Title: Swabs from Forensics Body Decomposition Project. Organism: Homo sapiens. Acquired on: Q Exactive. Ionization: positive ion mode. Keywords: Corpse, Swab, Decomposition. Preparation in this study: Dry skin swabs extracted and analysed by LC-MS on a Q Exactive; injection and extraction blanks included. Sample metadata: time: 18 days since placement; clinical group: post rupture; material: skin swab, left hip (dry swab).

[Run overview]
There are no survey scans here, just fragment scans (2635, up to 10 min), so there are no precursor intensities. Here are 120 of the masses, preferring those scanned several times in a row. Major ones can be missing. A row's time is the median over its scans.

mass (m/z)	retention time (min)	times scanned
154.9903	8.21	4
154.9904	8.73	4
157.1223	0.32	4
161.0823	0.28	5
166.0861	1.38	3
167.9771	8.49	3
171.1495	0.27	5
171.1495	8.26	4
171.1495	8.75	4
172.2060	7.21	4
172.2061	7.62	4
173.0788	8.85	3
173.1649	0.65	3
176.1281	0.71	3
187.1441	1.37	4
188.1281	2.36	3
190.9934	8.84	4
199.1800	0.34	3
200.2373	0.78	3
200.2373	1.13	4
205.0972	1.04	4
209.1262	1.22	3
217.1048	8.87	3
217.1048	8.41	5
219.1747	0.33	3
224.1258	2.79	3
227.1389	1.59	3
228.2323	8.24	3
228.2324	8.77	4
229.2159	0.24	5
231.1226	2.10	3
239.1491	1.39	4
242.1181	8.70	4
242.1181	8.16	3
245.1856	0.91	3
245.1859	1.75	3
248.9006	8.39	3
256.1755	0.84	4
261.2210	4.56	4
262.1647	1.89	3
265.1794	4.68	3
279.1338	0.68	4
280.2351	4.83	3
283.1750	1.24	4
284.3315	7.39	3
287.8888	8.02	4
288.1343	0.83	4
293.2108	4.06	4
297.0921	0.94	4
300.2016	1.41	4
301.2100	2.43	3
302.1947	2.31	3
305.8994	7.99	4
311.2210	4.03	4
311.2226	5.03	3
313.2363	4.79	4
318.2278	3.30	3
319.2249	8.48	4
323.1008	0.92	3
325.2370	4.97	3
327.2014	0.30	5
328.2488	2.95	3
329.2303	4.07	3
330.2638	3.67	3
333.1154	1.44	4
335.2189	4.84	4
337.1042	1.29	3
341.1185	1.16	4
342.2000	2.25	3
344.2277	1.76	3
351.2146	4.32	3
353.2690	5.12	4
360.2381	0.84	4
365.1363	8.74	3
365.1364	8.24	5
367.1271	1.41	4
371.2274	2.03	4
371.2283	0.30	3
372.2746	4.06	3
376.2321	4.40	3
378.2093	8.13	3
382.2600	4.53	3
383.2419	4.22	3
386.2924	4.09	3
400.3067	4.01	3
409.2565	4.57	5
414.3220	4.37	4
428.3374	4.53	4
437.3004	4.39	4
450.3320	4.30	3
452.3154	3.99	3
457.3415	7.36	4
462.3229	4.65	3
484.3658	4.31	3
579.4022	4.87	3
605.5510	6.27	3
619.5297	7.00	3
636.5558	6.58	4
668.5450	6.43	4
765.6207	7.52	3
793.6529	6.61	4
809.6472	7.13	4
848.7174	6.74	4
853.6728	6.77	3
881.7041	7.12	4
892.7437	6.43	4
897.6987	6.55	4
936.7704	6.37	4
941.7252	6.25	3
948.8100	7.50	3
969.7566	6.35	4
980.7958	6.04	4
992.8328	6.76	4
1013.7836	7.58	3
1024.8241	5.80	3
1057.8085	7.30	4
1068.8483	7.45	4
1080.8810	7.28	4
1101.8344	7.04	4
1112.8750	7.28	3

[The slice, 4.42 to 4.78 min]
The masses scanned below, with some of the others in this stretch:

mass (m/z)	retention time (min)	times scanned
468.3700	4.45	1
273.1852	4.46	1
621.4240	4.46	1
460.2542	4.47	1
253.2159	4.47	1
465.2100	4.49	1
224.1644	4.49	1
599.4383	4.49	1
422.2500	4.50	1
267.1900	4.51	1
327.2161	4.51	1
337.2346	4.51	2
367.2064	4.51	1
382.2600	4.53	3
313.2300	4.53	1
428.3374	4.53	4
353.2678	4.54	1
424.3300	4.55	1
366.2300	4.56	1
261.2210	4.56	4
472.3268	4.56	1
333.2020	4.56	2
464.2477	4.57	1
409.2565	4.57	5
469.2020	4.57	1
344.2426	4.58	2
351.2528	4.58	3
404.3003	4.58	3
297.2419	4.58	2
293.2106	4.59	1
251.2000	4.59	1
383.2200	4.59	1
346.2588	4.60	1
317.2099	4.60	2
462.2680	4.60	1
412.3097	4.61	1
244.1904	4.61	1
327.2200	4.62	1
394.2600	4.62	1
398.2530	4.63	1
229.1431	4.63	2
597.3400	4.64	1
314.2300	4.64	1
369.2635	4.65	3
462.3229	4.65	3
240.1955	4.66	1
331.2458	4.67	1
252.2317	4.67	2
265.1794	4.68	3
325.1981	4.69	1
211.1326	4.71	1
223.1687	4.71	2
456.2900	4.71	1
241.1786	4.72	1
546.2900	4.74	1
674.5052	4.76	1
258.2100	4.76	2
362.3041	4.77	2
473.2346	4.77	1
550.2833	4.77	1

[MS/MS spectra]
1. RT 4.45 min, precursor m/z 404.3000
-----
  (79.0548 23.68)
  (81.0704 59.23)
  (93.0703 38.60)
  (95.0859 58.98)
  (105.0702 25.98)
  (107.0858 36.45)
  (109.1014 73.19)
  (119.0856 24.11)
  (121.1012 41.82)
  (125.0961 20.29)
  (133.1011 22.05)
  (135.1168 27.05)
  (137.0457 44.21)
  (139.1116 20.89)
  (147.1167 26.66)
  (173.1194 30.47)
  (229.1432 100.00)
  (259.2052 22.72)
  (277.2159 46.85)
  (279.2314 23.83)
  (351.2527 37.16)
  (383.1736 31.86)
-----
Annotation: Composition C21H42NO6+; not identified further. This scan alone may not settle the call.
Assigned peaks:
351.2527 = C21H35O4+ (2 H2O + NH3 lost)
279.2314 = C18H31O2+
277.2159 = C18H29O2+
259.2052 = C18H27O+
229.1432 = C12H21O4+ (C9H21NO2 lost)
173.1194 = C12H15N+•
147.1167 = C11H15+
139.1116 = C9H15O+
135.1168 = C10H15+
133.1011 = C10H13+
125.0961 = C8H13O+
119.0856 = C9H11+
109.1014 = C8H13+
107.0858 = C8H11+
105.0702 = C8H9+
95.0859 = C7H11+
93.0703 = C7H9+
81.0704 = C6H9+
79.0548 = C6H7+

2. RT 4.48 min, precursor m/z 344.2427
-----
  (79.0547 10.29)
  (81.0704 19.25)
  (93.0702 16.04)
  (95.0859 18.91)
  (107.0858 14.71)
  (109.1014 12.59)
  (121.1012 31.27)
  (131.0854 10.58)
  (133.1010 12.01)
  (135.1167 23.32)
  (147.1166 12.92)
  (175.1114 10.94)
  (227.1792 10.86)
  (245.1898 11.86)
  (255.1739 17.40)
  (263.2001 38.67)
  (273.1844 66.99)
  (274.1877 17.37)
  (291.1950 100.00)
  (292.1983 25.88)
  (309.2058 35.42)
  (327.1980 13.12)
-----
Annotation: C18H34NO5+; most likely C18H30O5 as [M+NH4]+. No structure assigned.
Assigned peaks:
309.2058 = C18H29O4+ (H2O + NH3 lost)
291.1950 = C18H27O3+ (2 H2O + NH3 lost)
273.1844 = C18H25O2+
263.2001 = C17H27O2+
255.1739 = C18H23O+
245.1898 = C17H25O+
227.1792 = C17H23+
175.1114 = C12H15O+
147.1166 = C11H15+
135.1167 = C10H15+
133.1010 = C10H13+
131.0854 = C10H11+
109.1014 = C8H13+
107.0858 = C8H11+
95.0859 = C7H11+
93.0702 = C7H9+
81.0704 = C6H9+
79.0547 = C6H7+

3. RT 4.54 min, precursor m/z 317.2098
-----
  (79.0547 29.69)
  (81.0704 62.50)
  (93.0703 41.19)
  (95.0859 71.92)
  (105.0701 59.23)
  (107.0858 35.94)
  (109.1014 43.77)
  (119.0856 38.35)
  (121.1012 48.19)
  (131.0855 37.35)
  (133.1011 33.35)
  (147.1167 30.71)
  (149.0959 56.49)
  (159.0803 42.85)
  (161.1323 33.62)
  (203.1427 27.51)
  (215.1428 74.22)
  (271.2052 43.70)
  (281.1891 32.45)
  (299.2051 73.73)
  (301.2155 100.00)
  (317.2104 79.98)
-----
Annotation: Composition C20H29O3+; not identified further.
Assigned peaks:
317.2104 = C20H29O3+ (precursor)
271.2052 = C19H27O+ (CH2O2 lost)
215.1428 = C15H19O+ (C5H10O2 lost)
203.1427 = C14H19O+ (C6H10O2 lost)
161.1323 = C12H17+ (C8H12O3 lost)
159.0803 = C11H11O+ (C9H18O2 lost)
149.0959 = C10H13O+ (C10H16O2 lost)
147.1167 = C11H15+ (C9H14O3 lost)
133.1011 = C10H13+ (C10H16O3 lost)
131.0855 = C10H11+ (C10H18O3 lost)
119.0856 = C9H11+ (C11H18O3 lost)
109.1014 = C8H13+
107.0858 = C8H11+
105.0701 = C8H9+
95.0859 = C7H11+
93.0703 = C7H9+
81.0704 = C6H9+
79.0547 = C6H7+

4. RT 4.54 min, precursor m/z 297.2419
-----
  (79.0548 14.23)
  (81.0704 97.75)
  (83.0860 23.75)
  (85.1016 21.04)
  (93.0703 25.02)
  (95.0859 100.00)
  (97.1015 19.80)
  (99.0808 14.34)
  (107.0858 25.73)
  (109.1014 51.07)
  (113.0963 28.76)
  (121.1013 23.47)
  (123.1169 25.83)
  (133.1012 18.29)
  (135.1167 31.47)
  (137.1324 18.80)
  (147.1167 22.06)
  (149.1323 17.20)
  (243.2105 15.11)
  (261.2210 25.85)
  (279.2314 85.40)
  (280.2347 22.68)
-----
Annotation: Composition C18H33O3+; not identified further.
Assigned peaks:
279.2314 = C18H31O2+ (H2O lost)
261.2210 = C18H29O+ (2 H2O lost)
243.2105 = C18H27+ (3 H2O lost)
149.1323 = C11H17+ (C7H16O3 lost)
147.1167 = C11H15+
137.1324 = C10H17+ (C8H16O3 lost)
135.1167 = C10H15+ (C8H18O3 lost)
133.1012 = C10H13+
123.1169 = C9H15+ (C9H18O3 lost)
113.0963 = C7H13O+ (C11H20O2 lost)
109.1014 = C8H13+ (C10H20O3 lost)
107.0858 = C8H11+ (C10H22O3 lost)
99.0808 = C6H11O+ (C12H22O2 lost)
97.1015 = C7H13+
95.0859 = C7H11+
93.0703 = C7H9+
85.1016 = C6H13+
83.0860 = C6H11+
81.0704 = C6H9+
79.0548 = C6H7+

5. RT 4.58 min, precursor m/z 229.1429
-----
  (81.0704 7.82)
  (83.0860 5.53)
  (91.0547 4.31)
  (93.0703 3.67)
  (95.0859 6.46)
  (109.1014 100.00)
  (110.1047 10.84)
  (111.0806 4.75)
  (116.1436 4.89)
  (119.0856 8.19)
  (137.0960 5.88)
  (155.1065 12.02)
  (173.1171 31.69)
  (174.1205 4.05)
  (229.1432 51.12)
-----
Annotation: C12H21O4+; most likely C12H20O4 as [M+H]+. No structure assigned.
Assigned peaks:
229.1432 = C12H21O4+ (precursor)
173.1171 = C9H17O3+ (C3H4O lost)
155.1065 = C9H15O2+ (C3H6O2 lost)
137.0960 = C9H13O+ (C3H8O3 lost)
119.0856 = C9H11+
111.0806 = C7H11O+ (C5H10O3 lost)
109.1014 = C8H13+ (C4H8O4 lost)
95.0859 = C7H11+ (C5H10O4 lost)
91.0547 = C7H7+
83.0860 = C6H11+ (C6H10O4 lost)
81.0704 = C6H9+ (C6H12O4 lost)

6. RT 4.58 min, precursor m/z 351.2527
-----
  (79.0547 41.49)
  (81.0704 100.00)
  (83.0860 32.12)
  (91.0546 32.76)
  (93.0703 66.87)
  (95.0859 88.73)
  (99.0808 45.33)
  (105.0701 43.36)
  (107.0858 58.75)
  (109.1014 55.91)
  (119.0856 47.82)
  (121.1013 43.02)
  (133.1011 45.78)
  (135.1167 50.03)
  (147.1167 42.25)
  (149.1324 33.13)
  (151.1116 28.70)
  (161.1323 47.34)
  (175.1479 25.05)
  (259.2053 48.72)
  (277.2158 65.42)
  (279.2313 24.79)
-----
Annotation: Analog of FA 18:3;O; mass difference +56.0262, +C3H4O. 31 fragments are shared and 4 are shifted. That gives C21H34O4 ([M+H]+). The scaffold is a hypothesis.
Assigned peaks:
277.2158 = C18H29O2+ (C3H6O2 lost)
161.1323 = C12H17+ (C9H18O4 lost)
151.1116 = C10H15O+
149.1324 = C11H17+
147.1167 = C11H15+
135.1167 = C10H15+
133.1011 = C10H13+
119.0856 = C9H11+
109.1014 = C8H13+
107.0858 = C8H11+
105.0701 = C8H9+
99.0808 = C6H11O+
95.0859 = C7H11+
93.0703 = C7H9+
91.0546 = C7H7+
83.0860 = C6H11+
81.0704 = C6H9+
79.0547 = C6H7+

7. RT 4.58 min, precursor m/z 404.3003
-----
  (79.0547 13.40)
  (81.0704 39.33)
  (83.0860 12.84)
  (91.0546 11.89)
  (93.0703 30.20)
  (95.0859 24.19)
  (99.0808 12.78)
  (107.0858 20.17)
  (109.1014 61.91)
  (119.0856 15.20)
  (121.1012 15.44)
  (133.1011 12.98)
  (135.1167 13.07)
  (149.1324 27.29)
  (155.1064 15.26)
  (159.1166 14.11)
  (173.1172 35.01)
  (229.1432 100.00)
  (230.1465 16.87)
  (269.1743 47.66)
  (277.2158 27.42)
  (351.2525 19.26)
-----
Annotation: C21H42NO6+; most likely C21H38O6 as [M+NH4]+. No structure assigned.
Assigned peaks:
351.2525 = C21H35O4+ (2 H2O + NH3 lost)
277.2158 = C18H29O2+
229.1432 = C12H21O4+ (C9H21NO2 lost)
173.1172 = C9H17O3+
159.1166 = C12H15+
155.1064 = C9H15O2+
149.1324 = C11H17+
135.1167 = C10H15+
133.1011 = C10H13+
119.0856 = C9H11+
109.1014 = C8H13+
107.0858 = C8H11+
99.0808 = C6H11O+
95.0859 = C7H11+
93.0703 = C7H9+
91.0546 = C7H7+
83.0860 = C6H11+
81.0704 = C6H9+
79.0547 = C6H7+

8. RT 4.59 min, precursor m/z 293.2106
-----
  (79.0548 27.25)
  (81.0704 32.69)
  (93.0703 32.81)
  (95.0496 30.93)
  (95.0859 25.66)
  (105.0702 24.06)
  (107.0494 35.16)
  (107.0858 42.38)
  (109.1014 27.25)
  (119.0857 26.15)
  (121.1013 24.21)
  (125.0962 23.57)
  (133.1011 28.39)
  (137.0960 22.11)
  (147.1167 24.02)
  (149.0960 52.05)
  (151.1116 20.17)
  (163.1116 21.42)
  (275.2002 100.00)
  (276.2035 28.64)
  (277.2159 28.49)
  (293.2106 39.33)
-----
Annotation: Composition C18H29O3+; not identified further.
Assigned peaks:
293.2106 = C18H29O3+ (precursor)
275.2002 = C18H27O2+ (H2O lost)
163.1116 = C11H15O+ (C7H14O2 lost)
151.1116 = C10H15O+ (C8H14O2 lost)
149.0960 = C10H13O+ (C8H16O2 lost)
147.1167 = C11H15+ (C7H14O3 lost)
137.0960 = C9H13O+ (C9H16O2 lost)
133.1011 = C10H13+ (C8H16O3 lost)
125.0962 = C8H13O+ (C10H16O2 lost)
119.0857 = C9H11+ (C9H18O3 lost)
109.1014 = C8H13+ (C10H16O3 lost)
107.0858 = C8H11+ (C10H18O3 lost)
107.0494 = C7H7O+ (C11H22O2 lost)
105.0702 = C8H9+ (C10H20O3 lost)
95.0859 = C7H11+ (C11H18O3 lost)
95.0496 = C6H7O+ (C12H22O2 lost)
93.0703 = C7H9+
81.0704 = C6H9+
79.0548 = C6H7+

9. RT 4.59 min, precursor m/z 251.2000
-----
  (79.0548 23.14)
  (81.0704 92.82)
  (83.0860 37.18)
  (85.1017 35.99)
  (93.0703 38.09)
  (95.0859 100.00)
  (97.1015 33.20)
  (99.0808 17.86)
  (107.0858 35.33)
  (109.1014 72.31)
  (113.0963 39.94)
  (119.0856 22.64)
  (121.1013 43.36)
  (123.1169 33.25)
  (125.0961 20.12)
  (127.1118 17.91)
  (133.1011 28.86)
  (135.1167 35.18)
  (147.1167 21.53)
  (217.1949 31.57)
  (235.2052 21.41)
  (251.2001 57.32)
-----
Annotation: Composition C16H27O2+; not identified further.
Assigned peaks:
251.2001 = C16H27O2+ (precursor)
147.1167 = C11H15+ (C5H12O2 lost)
135.1167 = C10H15+ (C6H12O2 lost)
133.1011 = C10H13+ (C6H14O2 lost)
127.1118 = C8H15O+ (C8H12O lost)
125.0961 = C8H13O+ (C8H14O lost)
123.1169 = C9H15+ (C7H12O2 lost)
119.0856 = C9H11+ (C7H16O2 lost)
113.0963 = C7H13O+ (C9H14O lost)
109.1014 = C8H13+ (C8H14O2 lost)
107.0858 = C8H11+ (C8H16O2 lost)
99.0808 = C6H11O+ (C10H16O lost)
97.1015 = C7H13+ (C9H14O2 lost)
95.0859 = C7H11+ (C9H16O2 lost)
93.0703 = C7H9+ (C9H18O2 lost)
85.1017 = C6H13+ (C10H14O2 lost)
83.0860 = C6H11+ (C10H16O2 lost)
81.0704 = C6H9+ (C10H18O2 lost)
79.0548 = C6H7+ (C10H20O2 lost)

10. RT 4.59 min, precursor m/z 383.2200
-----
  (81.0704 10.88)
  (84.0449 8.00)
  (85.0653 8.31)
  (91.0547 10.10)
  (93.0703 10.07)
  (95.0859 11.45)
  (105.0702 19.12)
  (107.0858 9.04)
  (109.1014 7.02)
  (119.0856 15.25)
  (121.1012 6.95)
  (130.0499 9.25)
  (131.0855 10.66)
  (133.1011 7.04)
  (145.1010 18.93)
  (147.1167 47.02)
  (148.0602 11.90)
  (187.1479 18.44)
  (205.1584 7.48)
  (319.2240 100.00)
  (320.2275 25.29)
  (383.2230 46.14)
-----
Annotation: Best ion formula, uncertain: C22H32NaO4+. This ion alone may not settle the call.
Assigned peaks:
383.2230 = C22H32NaO4+ (precursor)
205.1584 = C14H21O+ (C8H11NaO3 lost)
187.1479 = C14H19+ (C8H13NaO4 lost)
147.1167 = C11H15+
145.1010 = C11H13+
133.1011 = C10H13+
131.0855 = C10H11+
119.0856 = C9H11+
109.1014 = C8H13+
107.0858 = C8H11+
105.0702 = C8H9+
95.0859 = C7H11+
93.0703 = C7H9+
91.0547 = C7H7+
85.0653 = C5H9O+
81.0704 = C6H9+

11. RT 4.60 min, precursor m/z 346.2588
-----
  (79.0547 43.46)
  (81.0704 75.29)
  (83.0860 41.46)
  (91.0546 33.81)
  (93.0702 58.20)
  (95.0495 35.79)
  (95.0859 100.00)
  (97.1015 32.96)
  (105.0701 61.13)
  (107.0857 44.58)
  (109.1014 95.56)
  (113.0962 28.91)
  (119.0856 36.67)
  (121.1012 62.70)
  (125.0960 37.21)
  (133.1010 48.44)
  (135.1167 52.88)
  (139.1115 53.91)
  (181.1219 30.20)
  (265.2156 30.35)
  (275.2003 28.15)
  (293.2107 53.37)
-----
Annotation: C18H36NO5+; most likely C18H32O5 as [M+NH4]+. No structure assigned.
Assigned peaks:
293.2107 = C18H29O3+ (2 H2O + NH3 lost)
275.2003 = C18H27O2+
265.2156 = C17H29O2+
181.1219 = C11H17O2+
139.1115 = C9H15O+
135.1167 = C10H15+
133.1010 = C10H13+
125.0960 = C8H13O+
119.0856 = C9H11+
113.0962 = C7H13O+
109.1014 = C8H13+
107.0857 = C8H11+
105.0701 = C8H9+
97.1015 = C7H13+
95.0859 = C7H11+
95.0495 = C6H7O+
93.0702 = C7H9+
91.0546 = C7H7+
83.0860 = C6H11+
81.0704 = C6H9+
79.0547 = C6H7+

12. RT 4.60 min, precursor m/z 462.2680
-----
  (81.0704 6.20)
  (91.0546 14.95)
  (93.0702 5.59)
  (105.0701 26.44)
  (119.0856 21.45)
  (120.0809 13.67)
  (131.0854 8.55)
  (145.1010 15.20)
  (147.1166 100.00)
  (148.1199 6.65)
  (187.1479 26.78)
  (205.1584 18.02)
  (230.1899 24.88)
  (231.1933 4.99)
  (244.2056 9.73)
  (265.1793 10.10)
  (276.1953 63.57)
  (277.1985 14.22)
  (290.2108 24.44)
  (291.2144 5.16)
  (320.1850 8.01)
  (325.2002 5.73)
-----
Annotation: Composition C22H40NO9+; not identified further.
Assigned peaks:
325.2002 = C18H29O5+ (C4H11NO4 lost)
265.1793 = C16H25O3+ (C6H15NO6 lost)
244.2056 = C17H26N+
230.1899 = C16H24N+
205.1584 = C14H21O+
187.1479 = C14H19+
147.1166 = C11H15+
145.1010 = C11H13+
131.0854 = C10H11+
119.0856 = C9H11+
105.0701 = C8H9+
93.0702 = C7H9+
91.0546 = C7H7+
81.0704 = C6H9+

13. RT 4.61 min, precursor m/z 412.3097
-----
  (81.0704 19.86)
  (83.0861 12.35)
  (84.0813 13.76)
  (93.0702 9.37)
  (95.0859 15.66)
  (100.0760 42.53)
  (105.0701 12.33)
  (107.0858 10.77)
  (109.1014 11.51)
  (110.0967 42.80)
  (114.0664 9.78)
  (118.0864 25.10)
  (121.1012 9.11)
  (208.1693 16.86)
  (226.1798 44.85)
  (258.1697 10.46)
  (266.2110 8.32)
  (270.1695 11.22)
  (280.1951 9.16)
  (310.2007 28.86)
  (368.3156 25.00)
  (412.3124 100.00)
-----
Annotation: Small ions: 118.0864 C5H12NO2+, 114.0664 C4H8N3O+, 110.0967 C7H12N+, 109.1014 C8H13+, 107.0858 C8H11+, 105.0701 C8H9+, 100.0760 C5H10NO+, 95.0859 C7H11+, 93.0702 C7H9+, 84.0813 C5H10N+, 83.0861 C6H11+, 81.0704 C6H9+. Possible markers: 84.0813 (lysine or pipecolate immonium).

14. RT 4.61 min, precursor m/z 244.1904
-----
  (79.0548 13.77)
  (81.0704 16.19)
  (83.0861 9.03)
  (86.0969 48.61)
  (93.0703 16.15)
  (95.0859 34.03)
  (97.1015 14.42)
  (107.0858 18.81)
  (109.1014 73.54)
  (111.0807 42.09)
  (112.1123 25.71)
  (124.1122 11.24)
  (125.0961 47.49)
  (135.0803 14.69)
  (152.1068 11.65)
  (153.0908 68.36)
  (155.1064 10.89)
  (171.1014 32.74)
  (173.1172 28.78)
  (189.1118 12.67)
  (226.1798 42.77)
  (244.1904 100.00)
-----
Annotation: C13H26NO3+; most likely C13H25NO3 as [M+H]+. No structure assigned.
Candidates for C13H25NO3 [M+H]+, with the chance of each:
0.09 9-(butylamino)-9-oxononanoic acid, CCCCNC(=O)CCCCCCCC(=O)O
0.07 CC(C)CNC(=O)CCCCCCCC(=O)O (in silico)
0.84 not listed
Assigned peaks:
244.1904 = C13H26NO3+ (precursor)
226.1798 = C13H24NO2+ (H2O lost)
173.1172 = C9H17O3+ (C4H9N lost)
171.1014 = C9H15O3+ (C4H11N lost)
155.1064 = C9H15O2+ (C4H11NO lost)
125.0961 = C8H13O+ (C5H13NO2 lost)
124.1122 = C8H14N+ (C5H12O3 lost)
112.1123 = C7H14N+ (C6H12O3 lost)
111.0807 = C7H11O+ (C6H15NO2 lost)
109.1014 = C8H13+ (C5H13NO3 lost)
107.0858 = C8H11+
97.1015 = C7H13+ (C6H13NO3 lost)
95.0859 = C7H11+ (C6H15NO3 lost)
93.0703 = C7H9+
86.0969 = C5H12N+ (C8H14O3 lost)
83.0861 = C6H11+ (C7H15NO3 lost)
81.0704 = C6H9+ (C7H17NO3 lost)
79.0548 = C6H7+

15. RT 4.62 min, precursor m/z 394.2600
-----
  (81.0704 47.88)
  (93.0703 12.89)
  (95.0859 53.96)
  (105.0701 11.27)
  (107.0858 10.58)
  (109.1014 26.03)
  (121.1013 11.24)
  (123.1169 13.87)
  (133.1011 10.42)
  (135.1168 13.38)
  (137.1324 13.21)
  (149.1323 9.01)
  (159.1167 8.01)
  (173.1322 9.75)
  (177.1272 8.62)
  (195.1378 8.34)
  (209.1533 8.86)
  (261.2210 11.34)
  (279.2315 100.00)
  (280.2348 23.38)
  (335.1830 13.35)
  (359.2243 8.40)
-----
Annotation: C19H40NO5S+; most likely C19H36O5S as [M+NH4]+. No structure assigned.
Assigned peaks:
359.2243 = C19H35O4S+ (H2O + NH3 lost)
279.2315 = C18H31O2+
261.2210 = C18H29O+
209.1533 = C13H21O2+
195.1378 = C12H19O2+
177.1272 = C12H17O+
173.1322 = C13H17+
159.1167 = C12H15+
149.1323 = C11H17+
137.1324 = C10H17+
135.1168 = C10H15+
133.1011 = C10H13+
123.1169 = C9H15+
109.1014 = C8H13+
107.0858 = C8H11+
105.0701 = C8H9+
95.0859 = C7H11+
93.0703 = C7H9+
81.0704 = C6H9+

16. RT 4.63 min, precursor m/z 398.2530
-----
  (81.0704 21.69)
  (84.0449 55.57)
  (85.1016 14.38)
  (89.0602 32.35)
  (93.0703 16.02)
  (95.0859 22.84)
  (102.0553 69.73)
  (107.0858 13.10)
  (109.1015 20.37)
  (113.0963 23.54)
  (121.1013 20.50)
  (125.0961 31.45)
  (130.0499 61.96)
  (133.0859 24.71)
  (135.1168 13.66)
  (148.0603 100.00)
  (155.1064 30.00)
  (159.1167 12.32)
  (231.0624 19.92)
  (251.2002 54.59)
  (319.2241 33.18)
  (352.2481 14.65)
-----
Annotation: Composition C21H36NO6+; not identified further. Class: Carboxylic acids and derivatives. This scan alone may not settle the call.
Assigned peaks:
352.2481 = C20H34NO4+ (CH2O2 lost)
251.2002 = C16H27O2+ (C5H9NO4 lost)
159.1167 = C12H15+
155.1064 = C9H15O2+
148.0603 = C5H10NO4+
135.1168 = C10H15+
130.0499 = C5H8NO3+
125.0961 = C8H13O+
113.0963 = C7H13O+
109.1015 = C8H13+
107.0858 = C8H11+
102.0553 = C4H8NO2+
95.0859 = C7H11+
93.0703 = C7H9+
85.1016 = C6H13+
84.0449 = C4H6NO+
81.0704 = C6H9+

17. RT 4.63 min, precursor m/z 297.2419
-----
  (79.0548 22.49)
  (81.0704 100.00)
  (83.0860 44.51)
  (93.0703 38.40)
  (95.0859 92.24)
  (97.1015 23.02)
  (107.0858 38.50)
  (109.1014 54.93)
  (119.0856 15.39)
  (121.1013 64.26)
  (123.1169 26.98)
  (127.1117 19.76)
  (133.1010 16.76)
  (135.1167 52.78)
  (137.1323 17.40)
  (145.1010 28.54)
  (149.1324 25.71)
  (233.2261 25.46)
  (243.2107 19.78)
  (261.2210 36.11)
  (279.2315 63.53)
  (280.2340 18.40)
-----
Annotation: Composition C18H33O3+; not identified further.
Assigned peaks:
279.2315 = C18H31O2+ (H2O lost)
261.2210 = C18H29O+ (2 H2O lost)
243.2107 = C18H27+ (3 H2O lost)
233.2261 = C17H29+ (CH2O2 + H2O lost)
149.1324 = C11H17+ (C7H16O3 lost)
145.1010 = C11H13+
137.1323 = C10H17+ (C8H16O3 lost)
135.1167 = C10H15+ (C8H18O3 lost)
133.1010 = C10H13+
127.1117 = C8H15O+ (C10H18O2 lost)
123.1169 = C9H15+ (C9H18O3 lost)
119.0856 = C9H11+
109.1014 = C8H13+ (C10H20O3 lost)
107.0858 = C8H11+ (C10H22O3 lost)
97.1015 = C7H13+
95.0859 = C7H11+
93.0703 = C7H9+
83.0860 = C6H11+
81.0704 = C6H9+
79.0548 = C6H7+

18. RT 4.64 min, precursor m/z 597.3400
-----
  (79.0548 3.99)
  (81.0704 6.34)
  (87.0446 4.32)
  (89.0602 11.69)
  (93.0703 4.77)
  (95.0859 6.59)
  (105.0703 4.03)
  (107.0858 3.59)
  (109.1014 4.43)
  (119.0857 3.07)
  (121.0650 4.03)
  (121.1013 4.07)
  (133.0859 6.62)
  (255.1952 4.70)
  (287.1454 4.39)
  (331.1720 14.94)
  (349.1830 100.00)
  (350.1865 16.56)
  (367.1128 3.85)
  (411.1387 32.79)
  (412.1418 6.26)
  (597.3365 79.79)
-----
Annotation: Small ions: 133.0859 C6H13O3+, 95.0859 C7H11+, 89.0602 C4H9O2+, 81.0704 C6H9+.

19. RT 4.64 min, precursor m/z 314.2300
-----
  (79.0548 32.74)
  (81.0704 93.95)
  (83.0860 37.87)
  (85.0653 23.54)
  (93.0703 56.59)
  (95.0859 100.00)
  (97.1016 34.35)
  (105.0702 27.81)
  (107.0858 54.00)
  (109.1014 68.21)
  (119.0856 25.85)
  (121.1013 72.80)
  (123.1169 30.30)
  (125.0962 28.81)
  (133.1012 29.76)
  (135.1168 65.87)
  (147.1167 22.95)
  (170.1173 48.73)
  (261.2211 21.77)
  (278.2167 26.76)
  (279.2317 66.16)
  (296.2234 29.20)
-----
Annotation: Tentative formulas, best first: C15H33NNaO4+ 0.09. Small ions: 109.1014 C8H13+, 107.0858 C8H11+, 105.0702 C8H9+, 97.1016 C7H13+, 95.0859 C7H11+, 93.0703 C7H9+, 85.0653 C5H9O+, 83.0860 C6H11+, 81.0704 C6H9+, 79.0548 C6H7+.

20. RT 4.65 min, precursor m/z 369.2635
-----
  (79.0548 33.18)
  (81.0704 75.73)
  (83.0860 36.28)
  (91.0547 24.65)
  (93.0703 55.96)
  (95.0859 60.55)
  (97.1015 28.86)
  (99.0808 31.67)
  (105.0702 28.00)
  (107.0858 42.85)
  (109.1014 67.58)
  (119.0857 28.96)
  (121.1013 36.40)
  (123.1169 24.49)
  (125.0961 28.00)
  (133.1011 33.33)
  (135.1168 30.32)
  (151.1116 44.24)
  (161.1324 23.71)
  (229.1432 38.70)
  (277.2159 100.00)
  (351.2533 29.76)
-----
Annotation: Elutes with scan 7, and together they fit one molecule, C21H38O6, as [M+NH4]+ there and [M+H-H2O]+ here. So this ion is probably C21H37O5+.
Assigned peaks:
351.2533 = C21H35O4+ (H2O lost)
277.2159 = C18H29O2+ (C3H8O3 lost)
161.1324 = C12H17+
151.1116 = C10H15O+
135.1168 = C10H15+
133.1011 = C10H13+
125.0961 = C8H13O+
123.1169 = C9H15+
119.0857 = C9H11+
109.1014 = C8H13+
107.0858 = C8H11+
105.0702 = C8H9+
99.0808 = C6H11O+
97.1015 = C7H13+
95.0859 = C7H11+
93.0703 = C7H9+
91.0547 = C7H7+
83.0860 = C6H11+
81.0704 = C6H9+
79.0548 = C6H7+

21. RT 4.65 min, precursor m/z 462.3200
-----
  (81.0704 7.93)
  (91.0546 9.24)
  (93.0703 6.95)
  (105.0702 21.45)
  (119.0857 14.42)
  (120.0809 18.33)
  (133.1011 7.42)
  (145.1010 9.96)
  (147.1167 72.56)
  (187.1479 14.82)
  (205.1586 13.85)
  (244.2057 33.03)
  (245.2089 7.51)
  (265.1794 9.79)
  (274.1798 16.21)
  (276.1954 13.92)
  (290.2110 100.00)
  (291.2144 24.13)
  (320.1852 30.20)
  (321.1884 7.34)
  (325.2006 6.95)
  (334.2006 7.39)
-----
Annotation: Best ion formula, uncertain: C27H44NO5+.
Assigned peaks:
334.2006 = C19H28NO4+ (C8H16O lost)
325.2006 = C18H29O5+ (C9H15N lost)
320.1852 = C18H26NO4+ (C9H18O lost)
290.2110 = C18H28NO2+ (C9H16O3 lost)
276.1954 = C17H26NO2+ (C10H18O3 lost)
274.1798 = C17H24NO2+ (C10H20O3 lost)
265.1794 = C16H25O3+ (C11H19NO2 lost)
244.2057 = C17H26N+
205.1586 = C14H21O+
187.1479 = C14H19+
147.1167 = C11H15+
145.1010 = C11H13+
133.1011 = C10H13+
120.0809 = C8H10N+
119.0857 = C9H11+
105.0702 = C8H9+
93.0703 = C7H9+
91.0546 = C7H7+
81.0704 = C6H9+

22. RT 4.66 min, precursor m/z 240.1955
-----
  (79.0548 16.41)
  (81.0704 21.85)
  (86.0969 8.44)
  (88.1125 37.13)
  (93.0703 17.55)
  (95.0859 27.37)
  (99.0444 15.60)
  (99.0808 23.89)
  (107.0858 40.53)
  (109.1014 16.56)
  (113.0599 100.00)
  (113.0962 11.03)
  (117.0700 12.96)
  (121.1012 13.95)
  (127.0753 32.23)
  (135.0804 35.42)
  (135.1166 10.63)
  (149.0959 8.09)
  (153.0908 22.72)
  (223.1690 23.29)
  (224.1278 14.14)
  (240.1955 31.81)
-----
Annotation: Composition C14H26NO2+; not identified further.
Assigned peaks:
240.1955 = C14H26NO2+ (precursor)
223.1690 = C14H23O2+ (NH3 lost)
153.0908 = C9H13O2+ (C5H13N lost)
135.1166 = C10H15+ (C4H11NO2 lost)
127.0753 = C7H11O2+ (C7H15N lost)
117.0700 = C9H9+
113.0962 = C7H13O+ (C7H13NO lost)
113.0599 = C6H9O2+ (C8H17N lost)
109.1014 = C8H13+ (C6H13NO2 lost)
107.0858 = C8H11+ (C6H15NO2 lost)
99.0808 = C6H11O+ (C8H15NO lost)
99.0444 = C5H7O2+ (C9H19N lost)
95.0859 = C7H11+ (C7H15NO2 lost)
93.0703 = C7H9+ (C7H17NO2 lost)
88.1125 = C5H14N+ (C9H12O2 lost)
86.0969 = C5H12N+ (C9H14O2 lost)
81.0704 = C6H9+ (C8H17NO2 lost)
79.0548 = C6H7+ (C8H19NO2 lost)

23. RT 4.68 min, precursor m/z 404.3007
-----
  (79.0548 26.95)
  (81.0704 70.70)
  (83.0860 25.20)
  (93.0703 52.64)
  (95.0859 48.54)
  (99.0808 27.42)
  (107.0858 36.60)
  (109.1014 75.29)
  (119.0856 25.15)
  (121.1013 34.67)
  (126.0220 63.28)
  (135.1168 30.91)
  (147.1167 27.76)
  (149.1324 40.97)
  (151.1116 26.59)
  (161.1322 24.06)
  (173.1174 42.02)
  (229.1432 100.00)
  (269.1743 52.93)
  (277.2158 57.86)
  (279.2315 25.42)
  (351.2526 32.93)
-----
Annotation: C21H42NO6+; most likely C21H38O6 as [M+NH4]+. No structure assigned. This scan alone may not settle the call.
Assigned peaks:
351.2526 = C21H35O4+ (2 H2O + NH3 lost)
279.2315 = C18H31O2+
277.2158 = C18H29O2+
229.1432 = C12H21O4+ (C9H21NO2 lost)
173.1174 = C9H17O3+
161.1322 = C12H17+
151.1116 = C10H15O+
149.1324 = C11H17+
147.1167 = C11H15+
135.1168 = C10H15+
119.0856 = C9H11+
109.1014 = C8H13+
107.0858 = C8H11+
99.0808 = C6H11O+
95.0859 = C7H11+
93.0703 = C7H9+
83.0860 = C6H11+
81.0704 = C6H9+
79.0548 = C6H7+

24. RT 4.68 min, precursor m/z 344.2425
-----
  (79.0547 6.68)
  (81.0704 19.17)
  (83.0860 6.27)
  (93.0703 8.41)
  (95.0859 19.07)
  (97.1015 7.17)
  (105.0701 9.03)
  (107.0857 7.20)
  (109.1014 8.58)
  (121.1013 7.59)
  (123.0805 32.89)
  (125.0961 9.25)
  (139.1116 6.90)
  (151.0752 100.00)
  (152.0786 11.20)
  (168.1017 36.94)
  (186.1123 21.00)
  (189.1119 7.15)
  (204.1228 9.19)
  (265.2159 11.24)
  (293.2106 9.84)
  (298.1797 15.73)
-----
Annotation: Best ion formula, uncertain: C18H34NO5+.
Assigned peaks:
265.2159 = C17H29O2+ (CH5NO3 lost)
204.1228 = C9H18NO4+ (C9H16O lost)
189.1119 = C9H17O4+ (C9H17NO lost)
186.1123 = C9H16NO3+ (C9H18O2 lost)
168.1017 = C9H14NO2+ (C9H20O3 lost)
151.0752 = C9H11O2+
139.1116 = C9H15O+
125.0961 = C8H13O+
123.0805 = C8H11O+
109.1014 = C8H13+
107.0857 = C8H11+
105.0701 = C8H9+
97.1015 = C7H13+
95.0859 = C7H11+
93.0703 = C7H9+
83.0860 = C6H11+
81.0704 = C6H9+
79.0547 = C6H7+

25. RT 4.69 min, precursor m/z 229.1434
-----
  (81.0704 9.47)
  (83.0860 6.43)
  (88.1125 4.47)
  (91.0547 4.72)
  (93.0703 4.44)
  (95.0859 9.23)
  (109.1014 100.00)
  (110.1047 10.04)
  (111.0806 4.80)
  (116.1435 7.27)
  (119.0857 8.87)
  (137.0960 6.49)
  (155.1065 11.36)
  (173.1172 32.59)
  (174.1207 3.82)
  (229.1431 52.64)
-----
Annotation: C12H21O4+; most likely C12H20O4 as [M+H]+. No structure assigned.
Assigned peaks:
229.1431 = C12H21O4+ (precursor)
173.1172 = C9H17O3+ (C3H4O lost)
155.1065 = C9H15O2+ (C3H6O2 lost)
137.0960 = C9H13O+ (C3H8O3 lost)
119.0857 = C9H11+
111.0806 = C7H11O+ (C5H10O3 lost)
109.1014 = C8H13+ (C4H8O4 lost)
95.0859 = C7H11+ (C5H10O4 lost)
93.0703 = C7H9+ (C5H12O4 lost)
91.0547 = C7H7+
83.0860 = C6H11+ (C6H10O4 lost)
81.0704 = C6H9+ (C6H12O4 lost)

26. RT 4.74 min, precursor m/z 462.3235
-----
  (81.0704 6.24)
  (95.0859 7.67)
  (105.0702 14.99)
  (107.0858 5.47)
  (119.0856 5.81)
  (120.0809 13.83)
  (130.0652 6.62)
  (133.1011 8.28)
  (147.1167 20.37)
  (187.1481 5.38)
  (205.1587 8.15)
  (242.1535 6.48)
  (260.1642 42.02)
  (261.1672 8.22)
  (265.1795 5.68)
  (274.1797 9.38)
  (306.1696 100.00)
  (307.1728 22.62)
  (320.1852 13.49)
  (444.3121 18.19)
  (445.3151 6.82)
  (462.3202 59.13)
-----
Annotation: Best ion formula, uncertain: C27H44NO5+. This scan alone may not settle the call.
Assigned peaks:
462.3202 = C27H44NO5+ (precursor)
444.3121 = C27H42NO4+ (H2O lost)
320.1852 = C18H26NO4+ (C9H18O lost)
306.1696 = C17H24NO4+ (C10H20O lost)
274.1797 = C17H24NO2+ (C10H20O3 lost)
265.1795 = C16H25O3+ (C11H19NO2 lost)
260.1642 = C16H22NO2+
242.1535 = C16H20NO+
205.1587 = C14H21O+
187.1481 = C14H19+
147.1167 = C11H15+
133.1011 = C10H13+
130.0652 = C9H8N+
120.0809 = C8H10N+
119.0856 = C9H11+
107.0858 = C8H11+
105.0702 = C8H9+
95.0859 = C7H11+
81.0704 = C6H9+

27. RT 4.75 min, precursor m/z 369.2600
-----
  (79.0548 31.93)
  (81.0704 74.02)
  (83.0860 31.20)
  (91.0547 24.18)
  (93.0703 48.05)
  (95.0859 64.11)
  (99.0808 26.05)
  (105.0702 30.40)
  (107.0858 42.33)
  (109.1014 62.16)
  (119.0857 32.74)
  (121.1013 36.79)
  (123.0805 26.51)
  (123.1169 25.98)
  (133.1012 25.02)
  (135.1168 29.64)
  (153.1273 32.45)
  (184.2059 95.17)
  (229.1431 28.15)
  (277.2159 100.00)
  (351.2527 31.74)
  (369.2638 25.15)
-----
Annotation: Appears at about the same time as scan 7, and the two masses fit one molecule, C21H38O6, as [M+NH4]+ there and [M+H-H2O]+ here. Without that clue: Small ions: 135.1168 C10H15+, 133.1012 C10H13+, 123.1169 C9H15+, 123.0805 C8H11O+, 119.0857 C9H11+, 109.1014 C8H13+, 107.0858 C8H11+, 105.0702 C8H9+, 99.0808 C6H11O+, 95.0859 C7H11+, 93.0703 C7H9+, 91.0547 C7H7+, 83.0860 C6H11+, 81.0704 C6H9+, 79.0548 C6H7+. Possible markers: 91.0547 (benzyl or tropylium).

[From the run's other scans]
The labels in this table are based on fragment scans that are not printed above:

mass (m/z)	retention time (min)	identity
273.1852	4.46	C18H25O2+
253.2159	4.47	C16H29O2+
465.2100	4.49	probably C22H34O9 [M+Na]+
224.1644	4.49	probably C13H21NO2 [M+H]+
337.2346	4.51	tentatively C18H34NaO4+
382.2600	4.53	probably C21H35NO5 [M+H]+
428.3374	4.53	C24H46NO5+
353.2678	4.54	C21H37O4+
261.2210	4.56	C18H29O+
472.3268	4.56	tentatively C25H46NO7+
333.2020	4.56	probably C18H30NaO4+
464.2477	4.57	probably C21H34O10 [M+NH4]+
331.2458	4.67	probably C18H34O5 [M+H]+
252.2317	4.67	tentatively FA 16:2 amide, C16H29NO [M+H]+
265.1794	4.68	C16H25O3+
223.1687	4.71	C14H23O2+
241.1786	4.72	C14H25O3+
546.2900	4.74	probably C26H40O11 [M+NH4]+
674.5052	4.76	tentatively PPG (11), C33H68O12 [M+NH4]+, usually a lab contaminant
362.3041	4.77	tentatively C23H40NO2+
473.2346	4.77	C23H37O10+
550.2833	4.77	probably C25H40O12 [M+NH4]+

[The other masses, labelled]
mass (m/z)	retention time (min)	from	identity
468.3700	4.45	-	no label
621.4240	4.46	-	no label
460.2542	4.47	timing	probably [M+NH4]+ of the molecule that gives 465.2100 (C22H34O9)
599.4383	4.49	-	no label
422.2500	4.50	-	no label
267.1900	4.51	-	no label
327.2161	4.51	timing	probably [M+H]+ of the molecule that gives 344.2426 (C18H30O5)
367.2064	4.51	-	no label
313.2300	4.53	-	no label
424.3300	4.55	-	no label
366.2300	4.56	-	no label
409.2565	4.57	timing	probably [M+Na]+ of the molecule that gives 404.3003 (C21H38O6)
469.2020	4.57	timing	probably [M+Na]+ of the molecule that gives 464.2477 (C21H34O10)
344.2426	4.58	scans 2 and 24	probably C18H30O5 [M+NH4]+
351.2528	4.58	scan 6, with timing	probably [M+H-2H2O]+ of the molecule that gives 404.3003 (C21H38O6)
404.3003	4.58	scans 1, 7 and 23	probably C21H38O6 [M+NH4]+
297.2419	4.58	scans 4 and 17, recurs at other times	C18H33O3+ (perhaps background, or a peak's tail)
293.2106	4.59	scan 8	C18H29O3+
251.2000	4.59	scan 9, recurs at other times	C16H27O2+ (perhaps background, or a peak's tail)
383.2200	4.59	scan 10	tentatively C22H32NaO4+
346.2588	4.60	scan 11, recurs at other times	probably C18H32O5 [M+NH4]+ (perhaps background, or a peak's tail)
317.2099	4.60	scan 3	C20H29O3+
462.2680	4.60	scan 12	C22H40NO9+
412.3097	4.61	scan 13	no label
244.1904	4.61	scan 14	probably C13H25NO3 [M+H]+
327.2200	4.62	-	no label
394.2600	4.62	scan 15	probably C19H36O5S [M+NH4]+
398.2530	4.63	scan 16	probably C21H36NO6+
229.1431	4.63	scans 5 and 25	probably C12H20O4 [M+H]+
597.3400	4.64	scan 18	no label
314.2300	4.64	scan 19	no label
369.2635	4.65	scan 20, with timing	probably [M+H-H2O]+ of the molecule that gives 404.3003 (C21H38O6)
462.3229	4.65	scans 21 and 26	tentatively C27H44NO5+
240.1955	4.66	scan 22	C14H26NO2+
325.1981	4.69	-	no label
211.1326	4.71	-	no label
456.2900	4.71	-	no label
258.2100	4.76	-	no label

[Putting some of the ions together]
- At 4.49 min, 2 masses probably come from one molecule, C22H34O9: 465.2100 [M+Na]+ and 460.2542 [M+NH4]+.
- At 4.57 min, 2 masses probably come from one molecule, C21H34O10: 464.2477 [M+NH4]+ and 469.2020 [M+Na]+.
- At 4.58 min, 2 masses probably come from one molecule, C18H30O5: 344.2426 [M+NH4]+ and 327.2161 [M+H]+.
- At 4.58 min, 4 masses probably come from one molecule, C21H38O6: 404.3003 [M+NH4]+, 409.2565 [M+Na]+, 369.2635 [M+H-H2O]+ and 351.2528 [M+H-2H2O]+.